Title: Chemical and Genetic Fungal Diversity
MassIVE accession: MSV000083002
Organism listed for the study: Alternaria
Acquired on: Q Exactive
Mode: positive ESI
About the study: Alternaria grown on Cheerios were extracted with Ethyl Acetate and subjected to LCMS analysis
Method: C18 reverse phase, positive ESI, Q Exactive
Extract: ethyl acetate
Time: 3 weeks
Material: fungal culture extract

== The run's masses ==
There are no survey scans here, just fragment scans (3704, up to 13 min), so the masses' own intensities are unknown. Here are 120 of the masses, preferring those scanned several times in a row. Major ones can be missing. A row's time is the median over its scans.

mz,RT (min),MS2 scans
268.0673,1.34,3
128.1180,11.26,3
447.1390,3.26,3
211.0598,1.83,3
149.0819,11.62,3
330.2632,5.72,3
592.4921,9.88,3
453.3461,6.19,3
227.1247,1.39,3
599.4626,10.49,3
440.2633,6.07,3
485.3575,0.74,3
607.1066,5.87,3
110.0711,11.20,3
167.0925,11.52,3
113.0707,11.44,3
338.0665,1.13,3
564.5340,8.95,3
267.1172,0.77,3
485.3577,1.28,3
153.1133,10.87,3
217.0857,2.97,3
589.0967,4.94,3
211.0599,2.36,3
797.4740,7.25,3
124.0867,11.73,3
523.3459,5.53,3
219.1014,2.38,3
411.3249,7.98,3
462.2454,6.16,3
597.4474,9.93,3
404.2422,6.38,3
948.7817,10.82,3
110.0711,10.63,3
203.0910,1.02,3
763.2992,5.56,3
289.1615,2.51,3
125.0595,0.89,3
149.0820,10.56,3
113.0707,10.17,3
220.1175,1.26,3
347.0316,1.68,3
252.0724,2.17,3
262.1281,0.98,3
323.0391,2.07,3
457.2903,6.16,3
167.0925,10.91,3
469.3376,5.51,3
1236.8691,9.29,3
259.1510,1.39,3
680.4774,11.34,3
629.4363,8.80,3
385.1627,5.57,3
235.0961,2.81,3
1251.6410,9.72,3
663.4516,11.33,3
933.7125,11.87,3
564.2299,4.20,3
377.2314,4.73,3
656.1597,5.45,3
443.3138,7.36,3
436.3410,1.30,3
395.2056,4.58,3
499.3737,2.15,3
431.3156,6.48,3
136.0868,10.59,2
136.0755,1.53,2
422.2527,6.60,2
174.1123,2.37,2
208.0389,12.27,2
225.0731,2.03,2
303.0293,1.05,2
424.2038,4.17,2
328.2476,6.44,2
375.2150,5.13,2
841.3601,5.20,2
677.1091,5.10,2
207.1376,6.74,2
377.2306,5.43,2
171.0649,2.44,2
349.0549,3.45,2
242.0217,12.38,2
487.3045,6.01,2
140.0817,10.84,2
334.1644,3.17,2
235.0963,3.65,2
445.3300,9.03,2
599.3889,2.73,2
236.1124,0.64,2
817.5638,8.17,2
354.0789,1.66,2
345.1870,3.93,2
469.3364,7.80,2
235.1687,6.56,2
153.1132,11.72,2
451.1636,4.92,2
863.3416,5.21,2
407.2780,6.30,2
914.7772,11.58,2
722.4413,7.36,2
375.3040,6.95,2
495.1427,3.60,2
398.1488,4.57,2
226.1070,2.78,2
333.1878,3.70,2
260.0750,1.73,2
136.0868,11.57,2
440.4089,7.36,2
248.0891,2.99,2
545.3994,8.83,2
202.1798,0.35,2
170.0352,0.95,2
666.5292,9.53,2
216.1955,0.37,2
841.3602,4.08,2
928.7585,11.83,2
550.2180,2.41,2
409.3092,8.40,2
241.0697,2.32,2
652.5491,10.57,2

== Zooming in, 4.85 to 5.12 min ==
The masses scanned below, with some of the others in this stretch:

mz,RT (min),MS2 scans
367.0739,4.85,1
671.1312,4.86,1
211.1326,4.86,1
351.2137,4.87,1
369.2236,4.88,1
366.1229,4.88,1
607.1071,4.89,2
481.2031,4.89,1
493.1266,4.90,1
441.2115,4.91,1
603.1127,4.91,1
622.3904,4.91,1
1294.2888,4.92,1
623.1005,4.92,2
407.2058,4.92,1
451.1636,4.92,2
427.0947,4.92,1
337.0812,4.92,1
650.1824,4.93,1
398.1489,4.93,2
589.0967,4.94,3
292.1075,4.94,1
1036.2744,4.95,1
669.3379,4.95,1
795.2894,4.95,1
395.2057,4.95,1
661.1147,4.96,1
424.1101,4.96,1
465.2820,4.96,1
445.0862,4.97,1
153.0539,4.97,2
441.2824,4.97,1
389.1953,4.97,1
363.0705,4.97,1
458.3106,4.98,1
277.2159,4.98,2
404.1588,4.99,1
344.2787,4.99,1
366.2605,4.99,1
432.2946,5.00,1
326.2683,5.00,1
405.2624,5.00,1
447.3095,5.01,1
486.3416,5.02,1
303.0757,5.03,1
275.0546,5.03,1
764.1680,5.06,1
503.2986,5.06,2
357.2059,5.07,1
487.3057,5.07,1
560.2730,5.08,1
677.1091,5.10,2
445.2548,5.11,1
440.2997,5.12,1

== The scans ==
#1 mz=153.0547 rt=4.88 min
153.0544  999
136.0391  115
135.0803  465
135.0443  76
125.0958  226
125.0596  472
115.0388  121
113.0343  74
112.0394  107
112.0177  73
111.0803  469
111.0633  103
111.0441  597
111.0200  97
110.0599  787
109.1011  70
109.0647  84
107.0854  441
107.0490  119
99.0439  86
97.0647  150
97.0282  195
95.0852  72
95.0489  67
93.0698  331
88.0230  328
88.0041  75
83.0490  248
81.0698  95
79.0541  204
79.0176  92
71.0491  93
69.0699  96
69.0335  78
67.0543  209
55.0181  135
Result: The ion is C8H9O3+.
Annotated peaks: 153.0544: C8H9O3+ (precursor); 135.0443: C8H7O2+; 125.0596: C7H9O2+; 115.0388: C5H7O3+; 111.0441: C6H7O2+; 109.0647: C7H9O+; 107.0490: C7H7O+; 99.0439: C5H7O2+; 97.0647: C6H9O+; 97.0282: C5H5O2+; 95.0489: C6H7O+; 83.0490: C5H7O+; 81.0698: C6H9+; 79.0541: C6H7+; 79.0176: C5H3O+; 71.0491: C4H7O+; 69.0699: C5H9+; 69.0335: C4H5O+; 67.0543: C5H7+; 55.0181: C3H3O+

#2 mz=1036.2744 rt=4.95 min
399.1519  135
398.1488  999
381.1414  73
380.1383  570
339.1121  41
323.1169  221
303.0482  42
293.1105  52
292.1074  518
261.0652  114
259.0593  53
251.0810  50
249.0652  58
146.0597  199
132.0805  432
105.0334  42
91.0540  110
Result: Fragments with one fitting formula: 132.0805 C9H10N+, 91.0540 C7H7+.

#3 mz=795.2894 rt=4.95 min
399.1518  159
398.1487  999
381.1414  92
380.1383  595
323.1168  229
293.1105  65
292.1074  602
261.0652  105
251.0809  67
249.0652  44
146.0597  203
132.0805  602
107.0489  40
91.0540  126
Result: The ion at 398.1487 would be the monomer if this is a proton-bound dimer. Fragments with one fitting formula: 132.0805 C9H10N+, 91.0540 C7H7+.

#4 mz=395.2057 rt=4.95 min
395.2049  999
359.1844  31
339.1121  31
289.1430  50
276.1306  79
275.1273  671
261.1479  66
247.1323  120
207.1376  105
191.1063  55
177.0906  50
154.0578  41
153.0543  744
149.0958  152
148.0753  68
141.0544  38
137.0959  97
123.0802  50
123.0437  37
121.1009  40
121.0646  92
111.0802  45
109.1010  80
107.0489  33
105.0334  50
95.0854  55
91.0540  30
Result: Likely formula C21H30O7 ([M+H]+, ion C21H31O7+).
Annotated peaks: 395.2049: C21H31O7+ (precursor); 359.1844: C21H27O5+; 289.1430: C17H21O4+; 275.1273: C16H19O4+; 261.1479: C16H21O3+; 247.1323: C15H19O3+; 207.1376: C13H19O2+; 191.1063: C12H15O2+; 177.0906: C11H13O2+; 153.0543: C8H9O3+; 149.0958: C10H13O+; 141.0544: C7H9O3+; 137.0959: C9H13O+; 123.0802: C8H11O+; 123.0437: C7H7O2+; 121.1009: C9H13+; 121.0646: C8H9O+; 111.0802: C7H11O+; 109.1010: C8H13+; 107.0489: C7H7O+; 105.0334: C7H5O+; 95.0854: C7H11+; 91.0540: C7H7+
Candidates for C21H30O7 [M+H]+, with the chance of each: Emerone C, Cc1oc(=O)c2c(c1C)OC1(C)C(C2)C(C)C(C)(O)OC1C(O)C(=O)C(C)C 38%; none of these 62%

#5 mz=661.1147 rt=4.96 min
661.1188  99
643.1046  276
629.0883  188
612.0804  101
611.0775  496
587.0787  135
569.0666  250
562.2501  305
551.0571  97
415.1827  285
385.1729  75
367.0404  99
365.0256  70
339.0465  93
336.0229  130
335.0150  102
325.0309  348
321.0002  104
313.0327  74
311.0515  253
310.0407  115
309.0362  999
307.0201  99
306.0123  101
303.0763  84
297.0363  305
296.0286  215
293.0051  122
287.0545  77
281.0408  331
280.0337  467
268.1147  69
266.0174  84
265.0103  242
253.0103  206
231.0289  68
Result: Tentative composition C31H26NaO15+.
Annotated peaks: 661.1188: C31H26NaO15+ (precursor); 643.1046: C31H24NaO14+; 629.0883: C30H22NaO14+; 587.0787: C28H20NaO13+; 569.0666: C28H18NaO12+; 365.0256: C17H10NaO8+; 339.0465: C16H12NaO7+; 336.0229: C16H9NaO7+•; 325.0309: C15H10NaO7+; 313.0327: C16H9O7+; 311.0515: C15H12NaO6+; 309.0362: C15H10NaO6+; 307.0201: C15H8NaO6+; 297.0363: C14H10NaO6+; 296.0286: C14H9NaO6+•; 287.0545: C15H11O6+; 281.0408: C14H10NaO5+; 280.0337: C14H9NaO5+•; 231.0289: C12H7O5+

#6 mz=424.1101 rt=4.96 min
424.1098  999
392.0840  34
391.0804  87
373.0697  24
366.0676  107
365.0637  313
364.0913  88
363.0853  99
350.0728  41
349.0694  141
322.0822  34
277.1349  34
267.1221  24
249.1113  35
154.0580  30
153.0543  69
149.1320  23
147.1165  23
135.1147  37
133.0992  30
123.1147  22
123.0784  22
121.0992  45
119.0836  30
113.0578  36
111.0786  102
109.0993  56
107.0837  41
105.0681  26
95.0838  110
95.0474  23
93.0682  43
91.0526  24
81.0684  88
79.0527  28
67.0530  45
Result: Fragments with one fitting formula: 153.0543 C8H9O3+, 149.1320 C11H17+, 147.1165 C11H15+.

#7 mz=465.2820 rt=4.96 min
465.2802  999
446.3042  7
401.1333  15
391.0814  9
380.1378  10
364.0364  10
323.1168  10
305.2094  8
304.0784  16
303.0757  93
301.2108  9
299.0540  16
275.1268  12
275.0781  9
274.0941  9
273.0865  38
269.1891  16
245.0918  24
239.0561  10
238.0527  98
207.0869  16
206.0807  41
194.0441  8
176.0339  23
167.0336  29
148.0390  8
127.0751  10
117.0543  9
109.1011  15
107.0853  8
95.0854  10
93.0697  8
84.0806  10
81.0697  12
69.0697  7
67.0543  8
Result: Fragments with one fitting formula: 127.0751 C7H11O2+, 117.0543 C5H9O3+, 109.1011 C8H13+, 107.0853 C8H11+, 95.0854 C7H11+, 93.0697 C7H9+, 84.0806 C5H10N+, 81.0697 C6H9+, 69.0697 C5H9+, 67.0543 C5H7+.

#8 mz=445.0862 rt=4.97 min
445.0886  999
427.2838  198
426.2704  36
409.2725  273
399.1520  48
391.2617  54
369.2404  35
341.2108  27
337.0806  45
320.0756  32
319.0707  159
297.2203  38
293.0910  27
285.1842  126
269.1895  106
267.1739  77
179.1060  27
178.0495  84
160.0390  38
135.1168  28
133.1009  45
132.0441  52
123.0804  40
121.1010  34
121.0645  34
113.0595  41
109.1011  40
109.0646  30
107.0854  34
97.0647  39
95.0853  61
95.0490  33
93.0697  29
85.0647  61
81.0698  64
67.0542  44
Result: Fragments with one fitting formula: 135.1168 C10H15+, 133.1009 C10H13+, 123.0804 C8H11O+, 121.1010 C9H13+, 121.0645 C8H9O+, 113.0595 C6H9O2+, 109.1011 C8H13+, 109.0646 C7H9O+, 107.0854 C8H11+, 97.0647 C6H9O+, 95.0853 C7H11+, 95.0490 C6H7O+, 93.0697 C7H9+, 85.0647 C5H9O+, 81.0698 C6H9+, 67.0542 C5H7+.

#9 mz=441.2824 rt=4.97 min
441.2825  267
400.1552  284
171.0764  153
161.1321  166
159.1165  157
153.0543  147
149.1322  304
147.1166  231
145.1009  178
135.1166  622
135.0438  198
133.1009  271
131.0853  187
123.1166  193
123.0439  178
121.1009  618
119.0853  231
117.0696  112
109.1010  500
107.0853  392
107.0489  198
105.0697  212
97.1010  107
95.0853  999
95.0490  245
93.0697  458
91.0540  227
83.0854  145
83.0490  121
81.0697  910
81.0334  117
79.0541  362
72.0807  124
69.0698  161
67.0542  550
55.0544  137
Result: Fragments with one fitting formula: 171.0764 C7H11N2O3+, 161.1321 C12H17+, 159.1165 C12H15+, 153.0543 C8H9O3+, 149.1322 C11H17+, 147.1166 C11H15+, 145.1009 C11H13+, 135.1166 C10H15+, 133.1009 C10H13+, 131.0853 C10H11+, 123.1166 C9H15+, 123.0439 C7H7O2+, 121.1009 C9H13+, 119.0853 C9H11+, 117.0696 C9H9+, 109.1010 C8H13+, 107.0853 C8H11+, 107.0489 C7H7O+, 105.0697 C8H9+, 97.1010 C7H13+, 95.0853 C7H11+, 95.0490 C6H7O+, 93.0697 C7H9+, 91.0540 C7H7+, 83.0854 C6H11+, 83.0490 C5H7O+, 81.0697 C6H9+, 81.0334 C5H5O+, 79.0541 C6H7+, 72.0807 C4H10N+, 69.0698 C5H9+, 67.0542 C5H7+, 55.0544 C4H7+. Often a marker: 91.0540 (benzyl or tropylium); isomers are possible.

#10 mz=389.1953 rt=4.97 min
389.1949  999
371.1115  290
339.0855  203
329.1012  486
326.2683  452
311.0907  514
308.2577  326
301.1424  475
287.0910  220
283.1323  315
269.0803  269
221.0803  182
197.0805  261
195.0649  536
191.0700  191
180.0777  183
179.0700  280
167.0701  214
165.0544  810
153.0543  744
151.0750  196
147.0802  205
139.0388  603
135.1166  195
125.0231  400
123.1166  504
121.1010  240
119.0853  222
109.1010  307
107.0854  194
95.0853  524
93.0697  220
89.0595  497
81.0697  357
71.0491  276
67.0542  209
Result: Likely formula C22H28O6 ([M+H]+, ion C22H29O6+).
Annotated peaks: 389.1949: C22H29O6+ (precursor); 301.1424: C18H21O4+; 287.0910: C16H15O5+; 283.1323: C18H19O3+; 221.0803: C12H13O4+; 197.0805: C10H13O4+; 195.0649: C10H11O4+; 191.0700: C11H11O3+; 180.0777: C10H12O3+•; 179.0700: C10H11O3+; 167.0701: C9H11O3+; 165.0544: C9H9O3+; 153.0543: C8H9O3+; 151.0750: C9H11O2+; 147.0802: C10H11O+; 139.0388: C7H7O3+; 135.1166: C10H15+; 125.0231: C6H5O3+; 123.1166: C9H15+; 121.1010: C9H13+; 119.0853: C9H11+; 109.1010: C8H13+; 107.0854: C8H11+; 95.0853: C7H11+; 93.0697: C7H9+; 81.0697: C6H9+; 71.0491: C4H7O+; 67.0542: C5H7+
Candidates for C22H28O6 [M+H]+, with the chance of each: 7-desmethylcitreoviridin, COc1cc(=O)oc(C=CC=CC=CC=CC2(C)OC(C)C(C)(O)C2O)c1C 43%; none of these 57%

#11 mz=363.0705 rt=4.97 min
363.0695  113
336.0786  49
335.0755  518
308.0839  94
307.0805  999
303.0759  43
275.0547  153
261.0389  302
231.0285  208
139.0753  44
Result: Tentative composition C17H15O9+.
Annotated peaks: 363.0695: C17H15O9+ (precursor); 335.0755: C16H15O8+; 307.0805: C15H15O7+; 275.0547: C14H11O6+; 261.0389: C13H9O6+; 231.0285: C12H7O5+

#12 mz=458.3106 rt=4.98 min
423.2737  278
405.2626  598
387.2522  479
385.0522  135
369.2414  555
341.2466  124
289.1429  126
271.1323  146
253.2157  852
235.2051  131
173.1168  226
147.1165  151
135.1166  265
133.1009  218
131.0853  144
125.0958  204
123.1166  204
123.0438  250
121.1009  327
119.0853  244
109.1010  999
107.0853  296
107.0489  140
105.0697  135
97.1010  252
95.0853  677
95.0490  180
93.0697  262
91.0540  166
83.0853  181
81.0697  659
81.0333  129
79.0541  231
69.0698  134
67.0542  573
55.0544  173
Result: Likely formula C24H40O7 ([M+NH4]+, ion C24H44NO7+).
Annotated peaks: 423.2737: C24H39O6+; 405.2626: C24H37O5+; 387.2522: C24H35O4+; 369.2414: C24H33O3+; 341.2466: C23H33O2+; 253.2157: C16H29O2+; 235.2051: C16H27O+; 173.1168: C9H17O3+; 147.1165: C11H15+; 135.1166: C10H15+; 133.1009: C10H13+; 131.0853: C10H11+; 125.0958: C8H13O+; 123.1166: C9H15+; 123.0438: C7H7O2+; 121.1009: C9H13+; 119.0853: C9H11+; 109.1010: C8H13+; 107.0853: C8H11+; 107.0489: C7H7O+; 105.0697: C8H9+; 97.1010: C7H13+; 95.0853: C7H11+; 95.0490: C6H7O+; 93.0697: C7H9+; 91.0540: C7H7+; 83.0853: C6H11+; 81.0697: C6H9+; 81.0333: C5H5O+; 79.0541: C6H7+; 69.0698: C5H9+; 67.0542: C5H7+; 55.0544: C4H7+

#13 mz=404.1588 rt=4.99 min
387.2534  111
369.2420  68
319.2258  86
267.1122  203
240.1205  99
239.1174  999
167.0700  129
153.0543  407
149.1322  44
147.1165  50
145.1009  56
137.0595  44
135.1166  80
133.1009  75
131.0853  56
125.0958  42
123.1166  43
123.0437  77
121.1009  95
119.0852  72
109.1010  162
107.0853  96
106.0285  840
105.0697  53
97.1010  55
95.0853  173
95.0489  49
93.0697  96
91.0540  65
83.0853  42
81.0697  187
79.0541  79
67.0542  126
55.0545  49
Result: Fragments with one fitting formula: 153.0543 C8H9O3+, 145.1009 C11H13+, 135.1166 C10H15+, 133.1009 C10H13+, 131.0853 C10H11+, 123.0437 C7H7O2+, 121.1009 C9H13+, 119.0852 C9H11+, 109.1010 C8H13+, 107.0853 C8H11+, 105.0697 C8H9+, 97.1010 C7H13+, 95.0853 C7H11+, 93.0697 C7H9+, 91.0540 C7H7+, 81.0697 C6H9+, 79.0541 C6H7+, 67.0542 C5H7+.

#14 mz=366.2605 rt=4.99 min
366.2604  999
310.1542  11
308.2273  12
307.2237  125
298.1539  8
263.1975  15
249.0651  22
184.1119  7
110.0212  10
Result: Likely formula C19H37NO4 ([M+Na]+, ion C19H37NNaO4+). This scan alone may not settle the call.
Annotated peaks: 366.2604: C19H37NNaO4+ (precursor); 307.2237: C17H32NaO3+; 263.1975: C15H28NaO2+; 110.0212: C3H5NNaO2+

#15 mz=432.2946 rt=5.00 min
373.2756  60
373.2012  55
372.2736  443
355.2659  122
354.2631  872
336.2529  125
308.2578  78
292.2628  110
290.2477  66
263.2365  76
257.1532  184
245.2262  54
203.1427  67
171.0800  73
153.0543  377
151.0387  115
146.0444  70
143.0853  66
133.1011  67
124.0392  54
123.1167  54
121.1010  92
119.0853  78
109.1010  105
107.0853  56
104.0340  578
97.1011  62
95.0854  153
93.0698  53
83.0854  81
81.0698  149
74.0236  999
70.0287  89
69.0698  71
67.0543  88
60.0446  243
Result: Likely formula C22H41NO7 ([M+H]+, ion C22H42NO7+).
Annotated peaks: 372.2736: C20H38NO5+; 354.2631: C20H36NO4+; 336.2529: C20H34NO3+; 308.2578: C19H34NO2+; 292.2628: C19H34NO+; 290.2477: C19H32NO+; 263.2365: C18H31O+; 203.1427: C14H19O+; 171.0800: C12H11O+; 153.0543: C8H9O3+; 151.0387: C8H7O3+; 146.0444: C5H8NO4+; 143.0853: C11H11+; 133.1011: C10H13+; 124.0392: C6H6NO2+; 123.1167: C9H15+; 121.1010: C9H13+; 119.0853: C9H11+; 109.1010: C8H13+; 107.0853: C8H11+; 104.0340: C3H6NO3+; 97.1011: C7H13+; 95.0854: C7H11+; 93.0698: C7H9+; 83.0854: C6H11+; 81.0698: C6H9+; 74.0236: C2H4NO2+; 70.0287: C3H4NO+; 69.0698: C5H9+; 67.0543: C5H7+; 60.0446: C2H6NO+
Candidates for C22H41NO7 [M+H]+, with the chance of each: Sphingofungin C, CCCCCCC(O)CCCCCCC=CC(OC(C)=O)C(O)C(O)C(N)C(=O)O 21%; 4-acetyloxy-2-amino-3,5,14-trihydroxyicos-6-enoic acid, CCCCCCC(O)CCCCCCC=CC(O)C(OC(C)=O)C(O)C(N)C(=O)O 4%; none of these 75%

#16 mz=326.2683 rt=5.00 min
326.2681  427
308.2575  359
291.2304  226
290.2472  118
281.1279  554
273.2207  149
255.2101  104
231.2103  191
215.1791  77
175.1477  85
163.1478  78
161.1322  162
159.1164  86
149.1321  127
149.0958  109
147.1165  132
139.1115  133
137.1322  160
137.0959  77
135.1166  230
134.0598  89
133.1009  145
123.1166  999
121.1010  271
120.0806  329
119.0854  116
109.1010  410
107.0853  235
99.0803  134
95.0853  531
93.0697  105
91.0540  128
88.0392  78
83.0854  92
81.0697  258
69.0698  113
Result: The ion is C19H36NO3+.
Annotated peaks: 326.2681: C19H36NO3+ (precursor); 308.2575: C19H34NO2+; 291.2304: C19H31O2+; 290.2472: C19H32NO+; 273.2207: C19H29O+; 255.2101: C19H27+; 231.2103: C17H27+; 215.1791: C16H23+; 175.1477: C13H19+; 163.1478: C12H19+; 161.1322: C12H17+; 159.1164: C12H15+; 149.1321: C11H17+; 149.0958: C10H13O+; 147.1165: C11H15+; 139.1115: C9H15O+; 137.1322: C10H17+; 137.0959: C9H13O+; 135.1166: C10H15+; 134.0598: C8H8NO+; 133.1009: C10H13+; 123.1166: C9H15+; 121.1010: C9H13+; 120.0806: C8H10N+; 119.0854: C9H11+; 109.1010: C8H13+; 107.0853: C8H11+; 99.0803: C6H11O+; 95.0853: C7H11+; 93.0697: C7H9+; 91.0540: C7H7+; 88.0392: C3H6NO2+; 83.0854: C6H11+; 81.0697: C6H9+; 69.0698: C5H9+

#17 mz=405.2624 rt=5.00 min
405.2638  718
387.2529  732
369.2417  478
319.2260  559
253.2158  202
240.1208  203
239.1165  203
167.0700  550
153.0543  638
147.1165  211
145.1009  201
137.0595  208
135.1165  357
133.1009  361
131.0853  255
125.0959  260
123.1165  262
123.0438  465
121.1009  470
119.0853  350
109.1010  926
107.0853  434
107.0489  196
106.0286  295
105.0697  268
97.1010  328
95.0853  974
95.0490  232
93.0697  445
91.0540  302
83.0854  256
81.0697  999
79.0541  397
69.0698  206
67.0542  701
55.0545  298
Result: Appears at about the same time as scan 12, and the two masses fit one molecule, C24H40O7, as [M+NH4]+ there and [M+H-2H2O]+ here. The ion is then C24H37O5+.
Annotated peaks: 405.2638: C24H37O5+ (precursor); 387.2529: C24H35O4+; 369.2417: C24H33O3+; 319.2260: C20H31O3+; 253.2158: C16H29O2+; 167.0700: C9H11O3+; 153.0543: C8H9O3+; 147.1165: C11H15+; 145.1009: C11H13+; 137.0595: C8H9O2+; 135.1165: C10H15+; 133.1009: C10H13+; 131.0853: C10H11+; 125.0959: C8H13O+; 123.1165: C9H15+; 123.0438: C7H7O2+; 121.1009: C9H13+; 119.0853: C9H11+; 109.1010: C8H13+; 107.0853: C8H11+; 107.0489: C7H7O+; 105.0697: C8H9+; 97.1010: C7H13+; 95.0853: C7H11+; 95.0490: C6H7O+; 93.0697: C7H9+; 91.0540: C7H7+; 83.0854: C6H11+; 81.0697: C6H9+; 79.0541: C6H7+; 69.0698: C5H9+; 67.0542: C5H7+; 55.0545: C4H7+

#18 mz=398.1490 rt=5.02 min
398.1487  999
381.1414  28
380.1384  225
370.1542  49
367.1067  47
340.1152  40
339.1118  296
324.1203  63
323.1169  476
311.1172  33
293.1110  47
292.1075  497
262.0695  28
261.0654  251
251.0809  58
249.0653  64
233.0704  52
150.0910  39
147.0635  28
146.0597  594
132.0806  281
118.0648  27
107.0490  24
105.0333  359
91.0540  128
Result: [M+H]+ of C24H19N3O3, probably benzomalvin E, CN1C(=O)c2ccccc2-n2c(nc3ccccc3c2=O)C1C(O)c1ccccc1.
Annotated peaks: 398.1487: C24H20N3O3+ (precursor); 380.1384: C24H18N3O2+; 370.1542: C23H20N3O2+; 367.1067: C23H15N2O3+; 339.1118: C22H15N2O2+; 323.1169: C22H15N2O+; 311.1172: C21H15N2O+; 292.1075: C17H14N3O2+; 261.0654: C16H9N2O2+; 251.0809: C15H11N2O2+; 249.0653: C15H9N2O2+; 233.0704: C15H9N2O+; 150.0910: C9H12NO+; 146.0597: C9H8NO+; 132.0806: C9H10N+; 118.0648: C8H8N+; 107.0490: C7H7O+; 105.0333: C7H5O+ benzoyl; 91.0540: C7H7+ benzyl/tropylium
Candidates for C24H19N3O3 [M+H]+, with the chance of each: benzomalvin E, CN1C(=O)c2ccccc2-n2c(nc3ccccc3c2=O)C1C(O)c1ccccc1 72%; none of these 28%

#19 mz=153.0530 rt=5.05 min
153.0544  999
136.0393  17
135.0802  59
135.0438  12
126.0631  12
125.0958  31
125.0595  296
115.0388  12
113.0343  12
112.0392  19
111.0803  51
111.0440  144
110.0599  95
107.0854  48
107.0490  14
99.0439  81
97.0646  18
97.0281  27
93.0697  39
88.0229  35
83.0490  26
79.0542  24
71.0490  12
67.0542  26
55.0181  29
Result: Fragments with one fitting formula: 125.0595 C7H9O2+, 112.0392 C5H6NO2+, 111.0440 C6H7O2+, 99.0439 C5H7O2+, 97.0646 C6H9O+, 97.0281 C5H5O2+, 93.0697 C7H9+, 83.0490 C5H7O+, 79.0542 C6H7+, 67.0542 C5H7+, 55.0181 C3H3O+.

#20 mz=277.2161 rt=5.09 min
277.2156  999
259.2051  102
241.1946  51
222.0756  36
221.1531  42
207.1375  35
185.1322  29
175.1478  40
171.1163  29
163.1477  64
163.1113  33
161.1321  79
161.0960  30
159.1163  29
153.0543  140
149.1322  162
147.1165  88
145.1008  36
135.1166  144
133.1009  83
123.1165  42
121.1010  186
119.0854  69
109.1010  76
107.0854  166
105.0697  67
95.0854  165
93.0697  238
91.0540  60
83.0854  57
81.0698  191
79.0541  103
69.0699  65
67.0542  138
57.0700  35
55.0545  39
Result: The ion is C18H29O2+.
Annotated peaks: 277.2156: C18H29O2+ (precursor); 259.2051: C18H27O+; 241.1946: C18H25+; 221.1531: C14H21O2+; 207.1375: C13H19O2+; 175.1478: C13H19+; 163.1477: C12H19+; 163.1113: C11H15O+; 161.1321: C12H17+; 161.0960: C11H13O+; 159.1163: C12H15+; 149.1322: C11H17+; 147.1165: C11H15+; 145.1008: C11H13+; 135.1166: C10H15+; 133.1009: C10H13+; 123.1165: C9H15+; 121.1010: C9H13+; 119.0854: C9H11+; 109.1010: C8H13+; 107.0854: C8H11+; 105.0697: C8H9+; 95.0854: C7H11+; 93.0697: C7H9+; 91.0540: C7H7+; 83.0854: C6H11+; 81.0698: C6H9+; 79.0541: C6H7+; 69.0699: C5H9+; 67.0542: C5H7+; 57.0700: C4H9+; 55.0545: C4H7+

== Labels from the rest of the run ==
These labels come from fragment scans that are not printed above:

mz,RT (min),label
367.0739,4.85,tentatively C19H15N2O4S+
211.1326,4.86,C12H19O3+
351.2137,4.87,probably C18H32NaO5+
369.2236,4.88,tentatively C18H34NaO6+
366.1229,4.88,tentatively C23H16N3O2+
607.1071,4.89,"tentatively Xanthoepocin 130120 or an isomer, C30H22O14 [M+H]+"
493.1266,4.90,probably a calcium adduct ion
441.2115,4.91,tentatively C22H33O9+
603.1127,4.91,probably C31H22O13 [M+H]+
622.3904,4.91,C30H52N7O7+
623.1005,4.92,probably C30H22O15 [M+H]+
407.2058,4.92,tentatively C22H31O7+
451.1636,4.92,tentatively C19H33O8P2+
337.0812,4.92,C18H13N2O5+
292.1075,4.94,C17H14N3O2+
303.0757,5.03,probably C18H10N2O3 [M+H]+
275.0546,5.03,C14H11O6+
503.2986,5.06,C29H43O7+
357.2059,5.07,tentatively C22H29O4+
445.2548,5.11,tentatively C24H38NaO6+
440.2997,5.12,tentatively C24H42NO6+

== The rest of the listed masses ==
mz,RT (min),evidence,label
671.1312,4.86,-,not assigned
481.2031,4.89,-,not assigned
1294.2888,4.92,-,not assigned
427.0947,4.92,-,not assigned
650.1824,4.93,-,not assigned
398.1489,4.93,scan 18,"likely benzomalvin E, C24H19N3O3 [M+H]+"
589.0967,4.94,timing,probably [M+H-H2O]+ of the molecule that gives 607.1071 (tentatively Xanthoepocin 130120 or an isomer)
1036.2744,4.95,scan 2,not assigned
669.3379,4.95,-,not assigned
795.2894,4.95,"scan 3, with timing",probably [2M+H]+ of the molecule that gives 398.1489 (likely benzomalvin E)
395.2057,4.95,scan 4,probably C21H30O7 [M+H]+
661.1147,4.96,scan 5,tentatively C31H26NaO15+
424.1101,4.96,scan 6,not assigned
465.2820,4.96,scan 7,not assigned
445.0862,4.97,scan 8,not assigned
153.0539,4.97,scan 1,C8H9O3+
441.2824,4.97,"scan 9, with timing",probably [M+H]+ of the molecule that gives 458.3106 (C24H40O7)
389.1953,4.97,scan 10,probably C22H28O6 [M+H]+
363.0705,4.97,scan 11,tentatively C17H15O9+
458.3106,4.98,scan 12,probably C24H40O7 [M+NH4]+
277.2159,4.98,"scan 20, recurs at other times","C18H29O2+ (perhaps background, or a peak's tail)"
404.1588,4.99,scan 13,not assigned
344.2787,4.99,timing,probably [M+H]+ of the molecule that gives 366.2605 (C19H37NO4)
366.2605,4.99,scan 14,probably C19H37NO4 [M+Na]+
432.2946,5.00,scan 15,probably C22H41NO7 [M+H]+
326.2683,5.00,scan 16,C19H36NO3+
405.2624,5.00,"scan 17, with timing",probably [M+H-2H2O]+ of the molecule that gives 458.3106 (C24H40O7)
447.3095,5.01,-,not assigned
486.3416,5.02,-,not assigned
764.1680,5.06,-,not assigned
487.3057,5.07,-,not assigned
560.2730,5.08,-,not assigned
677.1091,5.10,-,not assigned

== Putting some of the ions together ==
- At 4.89 min, 2 masses probably come from one molecule, tentatively Xanthoepocin 130120 or an isomer (C30H22O14): 607.1071 [M+H]+ and 589.0967 [M+H-H2O]+.
- At 4.93 min, 2 masses probably come from one molecule, likely benzomalvin E (C24H19N3O3): 398.1489 [M+H]+ and 795.2894 [2M+H]+.
- At 4.98 min, 3 masses probably come from one molecule, C24H40O7: 458.3106 [M+NH4]+, 441.2824 [M+H]+ and 405.2624 [M+H-2H2O]+.
- At 4.99 min, 2 masses probably come from one molecule, C19H37NO4: 366.2605 [M+Na]+ and 344.2787 [M+H]+.